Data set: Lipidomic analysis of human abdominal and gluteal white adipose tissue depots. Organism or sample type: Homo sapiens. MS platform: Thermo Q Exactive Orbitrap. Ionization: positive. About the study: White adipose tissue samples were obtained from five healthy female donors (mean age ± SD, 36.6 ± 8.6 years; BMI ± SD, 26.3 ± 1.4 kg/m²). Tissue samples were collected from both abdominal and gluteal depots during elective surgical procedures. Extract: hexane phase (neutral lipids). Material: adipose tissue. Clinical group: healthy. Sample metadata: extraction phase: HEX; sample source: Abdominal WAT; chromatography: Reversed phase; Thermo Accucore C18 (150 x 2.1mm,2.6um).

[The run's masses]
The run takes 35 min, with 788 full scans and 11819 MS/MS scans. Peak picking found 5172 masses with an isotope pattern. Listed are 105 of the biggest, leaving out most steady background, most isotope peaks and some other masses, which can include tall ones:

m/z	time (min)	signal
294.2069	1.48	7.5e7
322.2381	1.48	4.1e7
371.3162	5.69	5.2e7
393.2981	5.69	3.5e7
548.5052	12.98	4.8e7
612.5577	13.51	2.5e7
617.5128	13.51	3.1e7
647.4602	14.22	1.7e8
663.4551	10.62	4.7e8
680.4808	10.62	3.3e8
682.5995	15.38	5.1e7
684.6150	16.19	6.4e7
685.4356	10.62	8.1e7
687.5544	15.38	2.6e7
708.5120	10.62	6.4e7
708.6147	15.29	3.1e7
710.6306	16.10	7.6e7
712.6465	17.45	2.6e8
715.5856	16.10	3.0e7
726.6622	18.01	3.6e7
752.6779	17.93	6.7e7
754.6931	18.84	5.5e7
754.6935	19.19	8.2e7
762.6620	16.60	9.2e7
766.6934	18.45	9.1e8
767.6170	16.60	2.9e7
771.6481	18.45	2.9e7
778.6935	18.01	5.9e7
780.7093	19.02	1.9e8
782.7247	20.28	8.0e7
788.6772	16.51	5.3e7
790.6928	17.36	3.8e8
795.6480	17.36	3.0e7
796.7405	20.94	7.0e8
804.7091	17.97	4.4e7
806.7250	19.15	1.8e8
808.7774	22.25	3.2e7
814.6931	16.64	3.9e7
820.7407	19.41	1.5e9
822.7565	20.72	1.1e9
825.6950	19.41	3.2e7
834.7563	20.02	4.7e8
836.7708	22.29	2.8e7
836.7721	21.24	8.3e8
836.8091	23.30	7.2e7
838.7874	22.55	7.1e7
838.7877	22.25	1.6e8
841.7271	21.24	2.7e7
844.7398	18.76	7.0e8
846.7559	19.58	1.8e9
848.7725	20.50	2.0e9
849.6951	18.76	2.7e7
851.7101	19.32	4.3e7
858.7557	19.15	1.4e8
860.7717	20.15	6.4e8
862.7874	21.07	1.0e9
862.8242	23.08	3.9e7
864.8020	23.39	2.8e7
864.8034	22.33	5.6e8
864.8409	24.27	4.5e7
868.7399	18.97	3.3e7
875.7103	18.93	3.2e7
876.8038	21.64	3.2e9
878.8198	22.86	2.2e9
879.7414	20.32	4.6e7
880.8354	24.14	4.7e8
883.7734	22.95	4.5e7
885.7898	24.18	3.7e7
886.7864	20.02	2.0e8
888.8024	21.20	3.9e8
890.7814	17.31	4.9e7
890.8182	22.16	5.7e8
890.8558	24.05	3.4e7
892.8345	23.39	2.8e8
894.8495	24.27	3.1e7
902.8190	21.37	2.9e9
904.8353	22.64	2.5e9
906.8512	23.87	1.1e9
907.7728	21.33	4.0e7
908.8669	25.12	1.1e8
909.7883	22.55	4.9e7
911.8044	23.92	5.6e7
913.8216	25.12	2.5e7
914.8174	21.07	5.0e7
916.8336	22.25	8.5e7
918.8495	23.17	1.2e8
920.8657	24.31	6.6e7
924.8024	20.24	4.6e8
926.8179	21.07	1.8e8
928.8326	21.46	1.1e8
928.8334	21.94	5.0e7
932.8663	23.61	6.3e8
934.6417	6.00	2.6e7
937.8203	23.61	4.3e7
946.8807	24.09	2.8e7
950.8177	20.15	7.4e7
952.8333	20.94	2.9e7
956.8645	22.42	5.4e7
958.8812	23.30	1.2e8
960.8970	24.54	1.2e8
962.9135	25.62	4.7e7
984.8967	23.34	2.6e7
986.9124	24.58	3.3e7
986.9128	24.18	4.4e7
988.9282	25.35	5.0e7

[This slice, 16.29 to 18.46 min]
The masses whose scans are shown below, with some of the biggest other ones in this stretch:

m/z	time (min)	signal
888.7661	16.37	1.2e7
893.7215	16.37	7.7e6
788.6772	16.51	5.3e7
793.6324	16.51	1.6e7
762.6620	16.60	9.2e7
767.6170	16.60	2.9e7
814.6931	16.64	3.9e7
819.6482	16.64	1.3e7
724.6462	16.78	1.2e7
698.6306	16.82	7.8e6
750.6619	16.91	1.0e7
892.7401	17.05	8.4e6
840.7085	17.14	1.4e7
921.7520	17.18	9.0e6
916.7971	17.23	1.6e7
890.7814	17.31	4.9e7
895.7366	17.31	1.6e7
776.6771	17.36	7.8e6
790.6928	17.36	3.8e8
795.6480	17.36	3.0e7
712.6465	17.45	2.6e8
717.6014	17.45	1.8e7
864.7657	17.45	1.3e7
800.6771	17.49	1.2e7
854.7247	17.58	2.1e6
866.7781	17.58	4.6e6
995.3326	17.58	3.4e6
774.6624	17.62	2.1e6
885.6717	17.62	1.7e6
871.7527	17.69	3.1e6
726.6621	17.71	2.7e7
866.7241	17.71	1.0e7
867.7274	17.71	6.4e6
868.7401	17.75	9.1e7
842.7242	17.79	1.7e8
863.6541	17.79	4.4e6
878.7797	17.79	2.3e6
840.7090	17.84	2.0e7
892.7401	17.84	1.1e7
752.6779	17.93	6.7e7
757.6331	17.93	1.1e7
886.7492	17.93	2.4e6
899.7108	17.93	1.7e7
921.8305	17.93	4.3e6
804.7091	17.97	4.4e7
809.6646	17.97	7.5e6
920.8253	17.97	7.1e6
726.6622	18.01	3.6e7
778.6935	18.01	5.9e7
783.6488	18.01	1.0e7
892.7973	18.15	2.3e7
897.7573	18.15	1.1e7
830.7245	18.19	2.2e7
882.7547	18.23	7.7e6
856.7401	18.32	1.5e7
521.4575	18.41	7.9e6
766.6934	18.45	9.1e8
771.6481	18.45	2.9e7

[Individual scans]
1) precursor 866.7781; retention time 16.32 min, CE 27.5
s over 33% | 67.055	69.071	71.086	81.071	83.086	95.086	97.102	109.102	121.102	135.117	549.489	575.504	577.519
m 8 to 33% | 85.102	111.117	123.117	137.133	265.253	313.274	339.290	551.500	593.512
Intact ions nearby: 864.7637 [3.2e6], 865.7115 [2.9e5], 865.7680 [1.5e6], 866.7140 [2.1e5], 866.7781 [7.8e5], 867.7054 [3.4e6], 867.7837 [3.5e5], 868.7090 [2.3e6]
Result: Ion formula probably C53H104NO7+.
Peaks:
67.055 C5H7+
69.071 C5H9+
71.086 C5H11+
81.071 C6H9+
83.086 C6H11+
85.102 C6H13+
95.086 C7H11+
97.102 C7H13+
109.102 C8H13+
111.117 C8H15+
265.253 C18H33O+
313.274 C19H37O3+
339.290 C21H39O3+
549.489 C35H65O4+

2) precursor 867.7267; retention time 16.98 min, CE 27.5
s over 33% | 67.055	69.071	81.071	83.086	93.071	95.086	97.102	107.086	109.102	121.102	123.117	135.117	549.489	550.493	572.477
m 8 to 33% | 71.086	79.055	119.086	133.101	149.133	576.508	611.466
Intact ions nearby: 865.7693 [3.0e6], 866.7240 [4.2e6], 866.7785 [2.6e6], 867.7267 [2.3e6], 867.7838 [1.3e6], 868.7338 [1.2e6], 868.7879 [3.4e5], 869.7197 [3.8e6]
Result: Ion formula probably C55H96NO6+.

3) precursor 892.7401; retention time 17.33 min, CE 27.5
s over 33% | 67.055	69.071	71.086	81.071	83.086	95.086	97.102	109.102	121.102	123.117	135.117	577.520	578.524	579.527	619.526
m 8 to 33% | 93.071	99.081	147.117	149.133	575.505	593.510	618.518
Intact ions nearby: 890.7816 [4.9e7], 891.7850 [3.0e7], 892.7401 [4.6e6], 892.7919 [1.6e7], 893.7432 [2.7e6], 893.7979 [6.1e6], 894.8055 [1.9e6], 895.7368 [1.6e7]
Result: Composition C57H98NO6+; not identified further. Likely class: Glycerolipids.
Peaks:
67.055 C5H7+
69.071 C5H9+
71.086 C5H11+
81.071 C6H9+
83.086 C6H11+
93.071 C7H9+
95.086 C7H11+
97.102 C7H13+
99.081 C6H11O+
109.102 C8H13+
147.117 C11H15+
575.505 C37H67O4+
577.520 C37H69O4+

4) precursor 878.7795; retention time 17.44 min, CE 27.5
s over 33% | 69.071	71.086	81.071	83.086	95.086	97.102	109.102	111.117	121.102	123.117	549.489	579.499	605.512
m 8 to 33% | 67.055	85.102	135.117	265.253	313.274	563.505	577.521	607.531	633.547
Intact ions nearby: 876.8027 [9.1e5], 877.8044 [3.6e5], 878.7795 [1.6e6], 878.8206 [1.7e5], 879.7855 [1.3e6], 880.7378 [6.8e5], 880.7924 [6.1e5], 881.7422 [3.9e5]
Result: Ion formula probably C54H104NO7+.
Peaks:
67.055 C5H7+
69.071 C5H9+
71.086 C5H11+
81.071 C6H9+
83.086 C6H11+
85.102 C6H13+
95.086 C7H11+
97.102 C7H13+
109.102 C8H13+
111.117 C8H15+
265.253 C18H33O+
313.274 C19H37O3+
549.489 C35H65O4+
563.505 C36H67O4+
577.521 C37H69O4+
607.531 C38H71O5+
633.547 C40H73O5+

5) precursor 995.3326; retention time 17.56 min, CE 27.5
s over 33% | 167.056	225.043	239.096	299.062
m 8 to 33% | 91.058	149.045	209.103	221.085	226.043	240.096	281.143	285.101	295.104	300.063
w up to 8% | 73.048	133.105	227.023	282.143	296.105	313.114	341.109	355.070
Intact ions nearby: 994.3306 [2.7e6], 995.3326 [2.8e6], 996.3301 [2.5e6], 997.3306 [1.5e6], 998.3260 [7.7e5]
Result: Reads as siloxane background ion.

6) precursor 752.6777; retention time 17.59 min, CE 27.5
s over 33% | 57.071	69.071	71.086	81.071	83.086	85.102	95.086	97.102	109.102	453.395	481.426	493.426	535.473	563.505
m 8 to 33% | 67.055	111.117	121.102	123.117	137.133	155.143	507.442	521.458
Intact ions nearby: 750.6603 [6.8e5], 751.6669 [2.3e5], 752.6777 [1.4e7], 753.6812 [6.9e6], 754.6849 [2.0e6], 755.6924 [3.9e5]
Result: [M+NH4]+ of TG 43:1, C46H86O6 (rule-based lipid annotation).
Peaks:
57.071 C4H9+
67.055 C5H7+
69.071 C5H9+
71.086 C5H11+
81.071 C6H9+
83.086 C6H11+
85.102 C6H13+
95.086 C7H11+
97.102 C7H13+
109.102 C8H13+
111.117 C8H15+
155.143 C10H19O+
453.395 C28H53O4+
481.426 C30H57O4+
493.426 C31H57O4+
507.442 C32H59O4+
521.458 C33H61O4+
535.473 C34H63O4+
563.505 C36H67O4+

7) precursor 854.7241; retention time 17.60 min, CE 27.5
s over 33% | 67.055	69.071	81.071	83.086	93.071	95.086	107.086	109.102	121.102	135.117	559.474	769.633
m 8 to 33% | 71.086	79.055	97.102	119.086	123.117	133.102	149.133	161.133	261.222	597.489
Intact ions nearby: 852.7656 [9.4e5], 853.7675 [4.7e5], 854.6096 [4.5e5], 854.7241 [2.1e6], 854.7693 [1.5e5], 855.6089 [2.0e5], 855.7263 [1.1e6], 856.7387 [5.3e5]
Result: Lipid: TG 51:6 (C54H92O6, [M+NH4]+).
Peaks:
67.055 C5H7+
69.071 C5H9+
71.086 C5H11+
79.055 C6H7+
81.071 C6H9+
83.086 C6H11+
93.071 C7H9+
95.086 C7H11+
97.102 C7H13+
107.086 C8H11+
109.102 C8H13+
119.086 C9H11+
133.102 C10H13+
161.133 C12H17+
261.222 C18H29O+
559.474 C36H63O4+
597.489 C39H65O4+

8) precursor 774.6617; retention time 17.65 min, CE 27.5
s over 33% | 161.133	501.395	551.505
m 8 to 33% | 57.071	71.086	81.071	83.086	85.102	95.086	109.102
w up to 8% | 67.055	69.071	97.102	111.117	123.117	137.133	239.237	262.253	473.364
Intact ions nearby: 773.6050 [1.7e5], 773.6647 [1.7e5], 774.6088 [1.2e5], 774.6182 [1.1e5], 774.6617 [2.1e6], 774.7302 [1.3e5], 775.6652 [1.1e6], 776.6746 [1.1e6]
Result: C48H88NO6+; most likely C48H84O6 as [M+NH4]+. No structure assigned. Likely class: Glycerolipids.
Peaks:
57.071 C4H9+
67.055 C5H7+
69.071 C5H9+
71.086 C5H11+
81.071 C6H9+
83.086 C6H11+
85.102 C6H13+
95.086 C7H11+
97.102 C7H13+
109.102 C8H13+
161.133 C12H17+
239.237 C16H31O+
262.253 C18H32N+
501.395 C32H53O4+
551.505 C35H67O4+

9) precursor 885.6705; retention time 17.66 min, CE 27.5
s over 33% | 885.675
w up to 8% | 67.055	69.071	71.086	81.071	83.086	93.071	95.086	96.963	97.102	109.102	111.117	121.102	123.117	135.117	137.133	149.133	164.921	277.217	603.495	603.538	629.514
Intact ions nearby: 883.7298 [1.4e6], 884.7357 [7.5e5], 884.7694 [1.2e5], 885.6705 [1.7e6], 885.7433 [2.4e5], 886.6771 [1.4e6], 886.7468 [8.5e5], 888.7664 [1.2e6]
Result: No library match. No confident formula. By mass alone: 111.117 C8H15+, 109.102 C8H13+, 97.102 C7H13+, 95.086 C7H11+, 93.071 C7H9+, 83.086 C6H11+, 81.071 C6H9+, 71.086 C5H11+, 69.071 C5H9+, 67.055 C5H7+.

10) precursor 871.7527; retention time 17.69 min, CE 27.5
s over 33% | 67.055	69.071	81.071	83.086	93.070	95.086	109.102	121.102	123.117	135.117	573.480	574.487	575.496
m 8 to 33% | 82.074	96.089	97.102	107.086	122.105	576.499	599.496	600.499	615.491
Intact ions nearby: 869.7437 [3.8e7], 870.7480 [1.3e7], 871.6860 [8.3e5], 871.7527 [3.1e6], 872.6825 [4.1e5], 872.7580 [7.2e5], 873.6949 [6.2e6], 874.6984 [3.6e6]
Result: Composition C54H99N2O6+; not identified further. Another ion of the same compound would help confirm this.
Peaks:
67.055 C5H7+
69.071 C5H9+
81.071 C6H9+
83.086 C6H11+
93.070 C7H9+
95.086 C7H11+
97.102 C7H13+
107.086 C8H11+
109.102 C8H13+
574.487 C36H64NO4+
575.496 C36H65NO4+•
599.496 C38H65NO4+•
615.491 C38H65NO5+•

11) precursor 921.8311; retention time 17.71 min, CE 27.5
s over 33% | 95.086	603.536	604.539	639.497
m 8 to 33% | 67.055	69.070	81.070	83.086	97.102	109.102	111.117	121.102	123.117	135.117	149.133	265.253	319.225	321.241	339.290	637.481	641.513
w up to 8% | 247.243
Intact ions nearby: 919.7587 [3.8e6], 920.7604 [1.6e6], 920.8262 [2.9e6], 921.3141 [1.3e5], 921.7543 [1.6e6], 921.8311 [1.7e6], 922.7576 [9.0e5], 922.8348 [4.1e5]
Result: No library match. No confident formula. By mass alone: 111.117 C8H15+, 109.102 C8H13+, 97.102 C7H13+, 95.086 C7H11+, 83.086 C6H11+, 81.070 C6H9+, 69.070 C5H9+, 67.055 C5H7+.

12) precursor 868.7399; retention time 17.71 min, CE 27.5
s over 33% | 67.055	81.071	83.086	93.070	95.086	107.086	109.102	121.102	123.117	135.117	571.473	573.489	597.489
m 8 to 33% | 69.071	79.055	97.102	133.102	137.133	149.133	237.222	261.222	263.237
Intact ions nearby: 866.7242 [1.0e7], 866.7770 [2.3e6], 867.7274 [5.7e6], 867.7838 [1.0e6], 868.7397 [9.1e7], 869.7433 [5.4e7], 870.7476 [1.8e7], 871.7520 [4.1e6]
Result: [M+NH4]+ of TG 52:6, C55H94O6 (rule-based lipid annotation).
Peaks:
67.055 C5H7+
69.071 C5H9+
79.055 C6H7+
81.071 C6H9+
83.086 C6H11+
93.070 C7H9+
95.086 C7H11+
97.102 C7H13+
107.086 C8H11+
109.102 C8H13+
133.102 C10H13+
237.222 C16H29O+
261.222 C18H29O+
263.237 C18H31O+
571.473 C37H63O4+
573.489 C37H65O4+
597.489 C39H65O4+

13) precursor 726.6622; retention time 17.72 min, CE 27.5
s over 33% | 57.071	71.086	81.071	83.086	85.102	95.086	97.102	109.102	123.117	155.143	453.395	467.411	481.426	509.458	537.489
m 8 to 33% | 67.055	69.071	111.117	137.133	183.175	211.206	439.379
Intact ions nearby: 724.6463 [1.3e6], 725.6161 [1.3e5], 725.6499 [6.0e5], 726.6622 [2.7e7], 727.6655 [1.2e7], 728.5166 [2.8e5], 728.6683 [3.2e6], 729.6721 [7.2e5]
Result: Level 3: TG 41:0 | C44H84O6 | [M+NH4]+. Sum composition; the individual chains are not resolved.
Peaks:
57.071 C4H9+
67.055 C5H7+
69.071 C5H9+
71.086 C5H11+
81.071 C6H9+
83.086 C6H11+
85.102 C6H13+
95.086 C7H11+
97.102 C7H13+
109.102 C8H13+
111.117 C8H15+
155.143 C10H19O+
183.175 C12H23O+
211.206 C14H27O+
439.379 C27H51O4+
453.395 C28H53O4+
467.411 C29H55O4+
481.426 C30H57O4+
509.458 C32H61O4+
537.489 C34H65O4+

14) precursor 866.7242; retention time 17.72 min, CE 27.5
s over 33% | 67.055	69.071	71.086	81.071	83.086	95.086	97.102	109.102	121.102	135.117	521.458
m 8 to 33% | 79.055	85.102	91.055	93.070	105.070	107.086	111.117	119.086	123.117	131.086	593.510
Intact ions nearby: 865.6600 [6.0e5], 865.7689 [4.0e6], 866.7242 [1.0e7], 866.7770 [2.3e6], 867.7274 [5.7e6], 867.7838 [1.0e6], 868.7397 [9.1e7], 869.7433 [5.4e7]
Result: Level 3: TG 52:7 | C55H92O6 | [M+NH4]+.
Peaks:
67.055 C5H7+
69.071 C5H9+
71.086 C5H11+
79.055 C6H7+
81.071 C6H9+
83.086 C6H11+
85.102 C6H13+
91.055 C7H7+
93.070 C7H9+
95.086 C7H11+
97.102 C7H13+
105.070 C8H9+
107.086 C8H11+
109.102 C8H13+
111.117 C8H15+
119.086 C9H11+
131.086 C10H11+
521.458 C33H61O4+

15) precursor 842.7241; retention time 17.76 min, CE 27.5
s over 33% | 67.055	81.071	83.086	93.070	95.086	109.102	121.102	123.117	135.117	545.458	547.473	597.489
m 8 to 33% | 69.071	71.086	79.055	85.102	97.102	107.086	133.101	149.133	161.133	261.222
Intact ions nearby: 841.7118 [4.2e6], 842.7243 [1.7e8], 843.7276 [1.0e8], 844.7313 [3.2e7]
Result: [M+NH4]+ of TG 50:5, C53H92O6 (rule-based lipid annotation).
Peaks:
67.055 C5H7+
69.071 C5H9+
71.086 C5H11+
79.055 C6H7+
81.071 C6H9+
83.086 C6H11+
85.102 C6H13+
93.070 C7H9+
95.086 C7H11+
97.102 C7H13+
107.086 C8H11+
109.102 C8H13+
133.101 C10H13+
161.133 C12H17+
261.222 C18H29O+
545.458 C35H61O4+
547.473 C35H63O4+
597.489 C39H65O4+

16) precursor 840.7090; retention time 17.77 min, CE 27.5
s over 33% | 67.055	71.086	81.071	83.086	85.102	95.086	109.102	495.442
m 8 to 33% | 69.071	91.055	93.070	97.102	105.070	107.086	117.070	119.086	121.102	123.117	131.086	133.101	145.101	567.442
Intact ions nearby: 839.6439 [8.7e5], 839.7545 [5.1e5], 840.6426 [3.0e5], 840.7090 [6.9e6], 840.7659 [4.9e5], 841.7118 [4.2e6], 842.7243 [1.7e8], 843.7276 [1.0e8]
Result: triacylglycerol; TG 50:6; C53H90O6; [M+NH4]+.
Peaks:
67.055 C5H7+
69.071 C5H9+
71.086 C5H11+
81.071 C6H9+
83.086 C6H11+
85.102 C6H13+
91.055 C7H7+
93.070 C7H9+
95.086 C7H11+
97.102 C7H13+
105.070 C8H9+
107.086 C8H11+
109.102 C8H13+
117.070 C9H9+
119.086 C9H11+
131.086 C10H11+
133.101 C10H13+
145.101 C11H13+
495.442 C31H59O4+
567.442 C37H59O4+

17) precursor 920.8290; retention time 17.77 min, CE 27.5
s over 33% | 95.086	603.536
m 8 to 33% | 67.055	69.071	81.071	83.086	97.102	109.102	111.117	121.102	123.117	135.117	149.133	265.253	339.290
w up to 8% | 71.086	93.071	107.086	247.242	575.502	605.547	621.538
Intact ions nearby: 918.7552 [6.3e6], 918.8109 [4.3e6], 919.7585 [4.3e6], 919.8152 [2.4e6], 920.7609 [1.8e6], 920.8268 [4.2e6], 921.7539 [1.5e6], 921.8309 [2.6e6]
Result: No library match. No confident formula. By mass alone: 111.117 C8H15+, 109.102 C8H13+, 107.086 C8H11+, 97.102 C7H13+, 95.086 C7H11+, 93.071 C7H9+, 83.086 C6H11+, 81.071 C6H9+, 71.086 C5H11+, 69.071 C5H9+, 67.055 C5H7+.

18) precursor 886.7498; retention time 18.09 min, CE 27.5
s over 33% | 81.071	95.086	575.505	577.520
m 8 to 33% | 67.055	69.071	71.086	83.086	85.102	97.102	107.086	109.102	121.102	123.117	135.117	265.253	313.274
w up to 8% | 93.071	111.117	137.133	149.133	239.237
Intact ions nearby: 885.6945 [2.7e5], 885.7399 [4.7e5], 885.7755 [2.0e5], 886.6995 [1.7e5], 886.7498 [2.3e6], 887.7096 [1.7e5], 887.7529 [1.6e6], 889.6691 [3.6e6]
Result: C55H100NO7+; most likely C55H96O7 as [M+NH4]+. No structure assigned. This scan alone may not settle the call.
Peaks:
67.055 C5H7+
69.071 C5H9+
71.086 C5H11+
81.071 C6H9+
83.086 C6H11+
85.102 C6H13+
93.071 C7H9+
95.086 C7H11+
97.102 C7H13+
107.086 C8H11+
109.102 C8H13+
111.117 C8H15+
239.237 C16H31O+
265.253 C18H33O+
313.274 C19H37O3+
575.505 C37H67O4+
577.520 C37H69O4+

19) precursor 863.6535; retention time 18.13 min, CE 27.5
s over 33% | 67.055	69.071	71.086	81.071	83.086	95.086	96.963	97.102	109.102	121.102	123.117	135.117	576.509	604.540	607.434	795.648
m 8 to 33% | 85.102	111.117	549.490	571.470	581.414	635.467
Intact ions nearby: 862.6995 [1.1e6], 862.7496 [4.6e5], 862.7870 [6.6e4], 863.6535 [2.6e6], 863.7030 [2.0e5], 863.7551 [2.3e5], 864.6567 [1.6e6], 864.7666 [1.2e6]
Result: This mass peaks at the same time as that of scan 15, and the two masses fit one molecule, C53H92O6, as [M+NH4]+ there and [M+K]+ here. That would make the ion C53H92KO6+.
Peaks:
67.055 C5H7+
69.071 C5H9+
71.086 C5H11+
81.071 C6H9+
83.086 C6H11+
85.102 C6H13+
95.086 C7H11+
97.102 C7H13+
109.102 C8H13+
111.117 C8H15+
549.490 C35H65O4+
604.540 C41H73K+•
607.434 C34H64KO6+
635.467 C36H68KO6+

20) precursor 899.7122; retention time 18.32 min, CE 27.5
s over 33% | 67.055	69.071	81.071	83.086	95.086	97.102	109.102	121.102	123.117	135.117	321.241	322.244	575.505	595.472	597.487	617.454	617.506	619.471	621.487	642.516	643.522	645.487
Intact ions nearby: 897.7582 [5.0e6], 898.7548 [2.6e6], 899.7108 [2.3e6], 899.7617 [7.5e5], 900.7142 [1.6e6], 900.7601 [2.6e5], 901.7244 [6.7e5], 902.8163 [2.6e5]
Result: Ion formula probably C57H96NaO6+.
Peaks:
67.055 C5H7+
69.071 C5H9+
81.071 C6H9+
83.086 C6H11+
95.086 C7H11+
97.102 C7H13+
109.102 C8H13+
321.241 C18H34NaO3+
595.472 C37H64NaO4+
597.487 C37H66NaO4+
619.471 C39H64NaO4+
621.487 C39H66NaO4+
645.487 C41H66NaO4+

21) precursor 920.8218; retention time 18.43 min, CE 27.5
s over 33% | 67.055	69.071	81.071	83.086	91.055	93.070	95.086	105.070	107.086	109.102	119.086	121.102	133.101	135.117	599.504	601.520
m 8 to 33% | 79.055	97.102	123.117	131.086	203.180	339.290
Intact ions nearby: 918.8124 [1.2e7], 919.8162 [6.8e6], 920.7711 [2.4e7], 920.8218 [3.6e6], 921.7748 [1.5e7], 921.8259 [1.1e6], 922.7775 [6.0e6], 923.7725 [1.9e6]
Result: Ion formula probably C57H108NO7+. The spectrum may be mixed.

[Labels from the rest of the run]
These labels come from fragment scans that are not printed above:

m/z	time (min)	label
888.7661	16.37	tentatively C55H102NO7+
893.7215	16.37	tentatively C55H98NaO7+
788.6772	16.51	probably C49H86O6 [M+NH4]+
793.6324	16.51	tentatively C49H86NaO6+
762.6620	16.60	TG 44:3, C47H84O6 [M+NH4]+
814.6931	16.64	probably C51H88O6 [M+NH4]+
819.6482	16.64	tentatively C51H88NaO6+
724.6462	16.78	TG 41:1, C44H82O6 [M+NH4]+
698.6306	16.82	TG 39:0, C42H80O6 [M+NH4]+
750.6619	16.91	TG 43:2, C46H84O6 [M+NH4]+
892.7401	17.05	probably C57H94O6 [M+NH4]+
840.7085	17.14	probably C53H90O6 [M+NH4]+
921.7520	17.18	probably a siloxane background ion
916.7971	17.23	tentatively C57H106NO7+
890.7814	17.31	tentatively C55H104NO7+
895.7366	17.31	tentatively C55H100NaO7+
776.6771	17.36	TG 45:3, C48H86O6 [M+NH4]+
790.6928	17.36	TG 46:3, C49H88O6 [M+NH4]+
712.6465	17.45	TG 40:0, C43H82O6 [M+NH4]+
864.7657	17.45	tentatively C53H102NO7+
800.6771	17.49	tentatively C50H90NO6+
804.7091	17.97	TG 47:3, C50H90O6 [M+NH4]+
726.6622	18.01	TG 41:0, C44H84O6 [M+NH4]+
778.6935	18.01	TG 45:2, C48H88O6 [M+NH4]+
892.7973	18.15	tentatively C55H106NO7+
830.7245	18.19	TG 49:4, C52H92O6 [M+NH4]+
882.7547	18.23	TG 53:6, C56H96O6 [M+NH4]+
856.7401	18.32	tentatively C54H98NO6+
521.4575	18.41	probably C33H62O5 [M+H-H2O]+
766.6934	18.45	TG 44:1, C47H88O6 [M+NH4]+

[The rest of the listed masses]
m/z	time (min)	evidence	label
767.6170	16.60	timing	probably [M+Na]+ of the molecule that gives 762.6620 (TG 44:3)
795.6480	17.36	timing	probably [M+Na]+ of the molecule that gives 790.6928 (TG 46:3)
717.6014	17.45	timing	probably [M+Na]+ of the molecule that gives 712.6465 (TG 40:0)
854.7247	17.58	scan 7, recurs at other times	TG 51:6, C54H92O6 [M+NH4]+ (perhaps background, or a peak's tail)
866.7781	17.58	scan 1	tentatively C53H104NO7+
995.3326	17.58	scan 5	probably a siloxane background ion
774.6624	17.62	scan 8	probably C48H84O6 [M+NH4]+
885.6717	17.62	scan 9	unknown
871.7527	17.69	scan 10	probably C54H99N2O6+
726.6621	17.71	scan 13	TG 41:0, C44H84O6 [M+NH4]+
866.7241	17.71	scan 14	TG 52:7, C55H92O6 [M+NH4]+
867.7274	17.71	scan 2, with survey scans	probably an isotope peak of 866.7241
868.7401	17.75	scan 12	TG 52:6, C55H94O6 [M+NH4]+
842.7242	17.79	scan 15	TG 50:5, C53H92O6 [M+NH4]+
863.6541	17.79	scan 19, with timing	probably [M+K]+ of the molecule that gives 842.7242 (TG 50:5)
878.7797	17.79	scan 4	tentatively C54H104NO7+
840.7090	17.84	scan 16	TG 50:6, C53H90O6 [M+NH4]+
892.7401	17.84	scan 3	C57H98NO6+
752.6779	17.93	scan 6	TG 43:1, C46H86O6 [M+NH4]+
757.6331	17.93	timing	probably [M+Na]+ of the molecule that gives 752.6779 (TG 43:1)
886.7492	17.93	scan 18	probably C55H96O7 [M+NH4]+
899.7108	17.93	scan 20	tentatively C57H96NaO6+
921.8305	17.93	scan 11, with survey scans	probably an isotope peak of 920.8253
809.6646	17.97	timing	probably [M+Na]+ of the molecule that gives 804.7091 (TG 47:3)
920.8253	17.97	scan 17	unknown
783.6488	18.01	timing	probably [M+Na]+ of the molecule that gives 778.6935 (TG 45:2)
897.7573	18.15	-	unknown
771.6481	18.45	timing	probably [M+Na]+ of the molecule that gives 766.6934 (TG 44:1)

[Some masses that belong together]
- At 16.60 min, 2 masses probably come from one molecule, TG 44:3 (C47H84O6): 762.6620 [M+NH4]+ and 767.6170 [M+Na]+.
- At 17.36 min, 2 masses probably come from one molecule, TG 46:3 (C49H88O6): 790.6928 [M+NH4]+ and 795.6480 [M+Na]+.
- At 17.45 min, 2 masses probably come from one molecule, TG 40:0 (C43H82O6): 712.6465 [M+NH4]+ and 717.6014 [M+Na]+.
- At 17.79 min, 2 masses probably come from one molecule, TG 50:5 (C53H92O6): 842.7242 [M+NH4]+ and 863.6541 [M+K]+.
- At 17.93 min, 2 masses probably come from one molecule, TG 43:1 (C46H86O6): 752.6779 [M+NH4]+ and 757.6331 [M+Na]+.
- At 17.97 min, 2 masses probably come from one molecule, TG 47:3 (C50H90O6): 804.7091 [M+NH4]+ and 809.6646 [M+Na]+.
- At 18.01 min, 2 masses probably come from one molecule, TG 45:2 (C48H88O6): 778.6935 [M+NH4]+ and 783.6488 [M+Na]+.
- At 18.45 min, 2 masses probably come from one molecule, TG 44:1 (C47H88O6): 766.6934 [M+NH4]+ and 771.6481 [M+Na]+.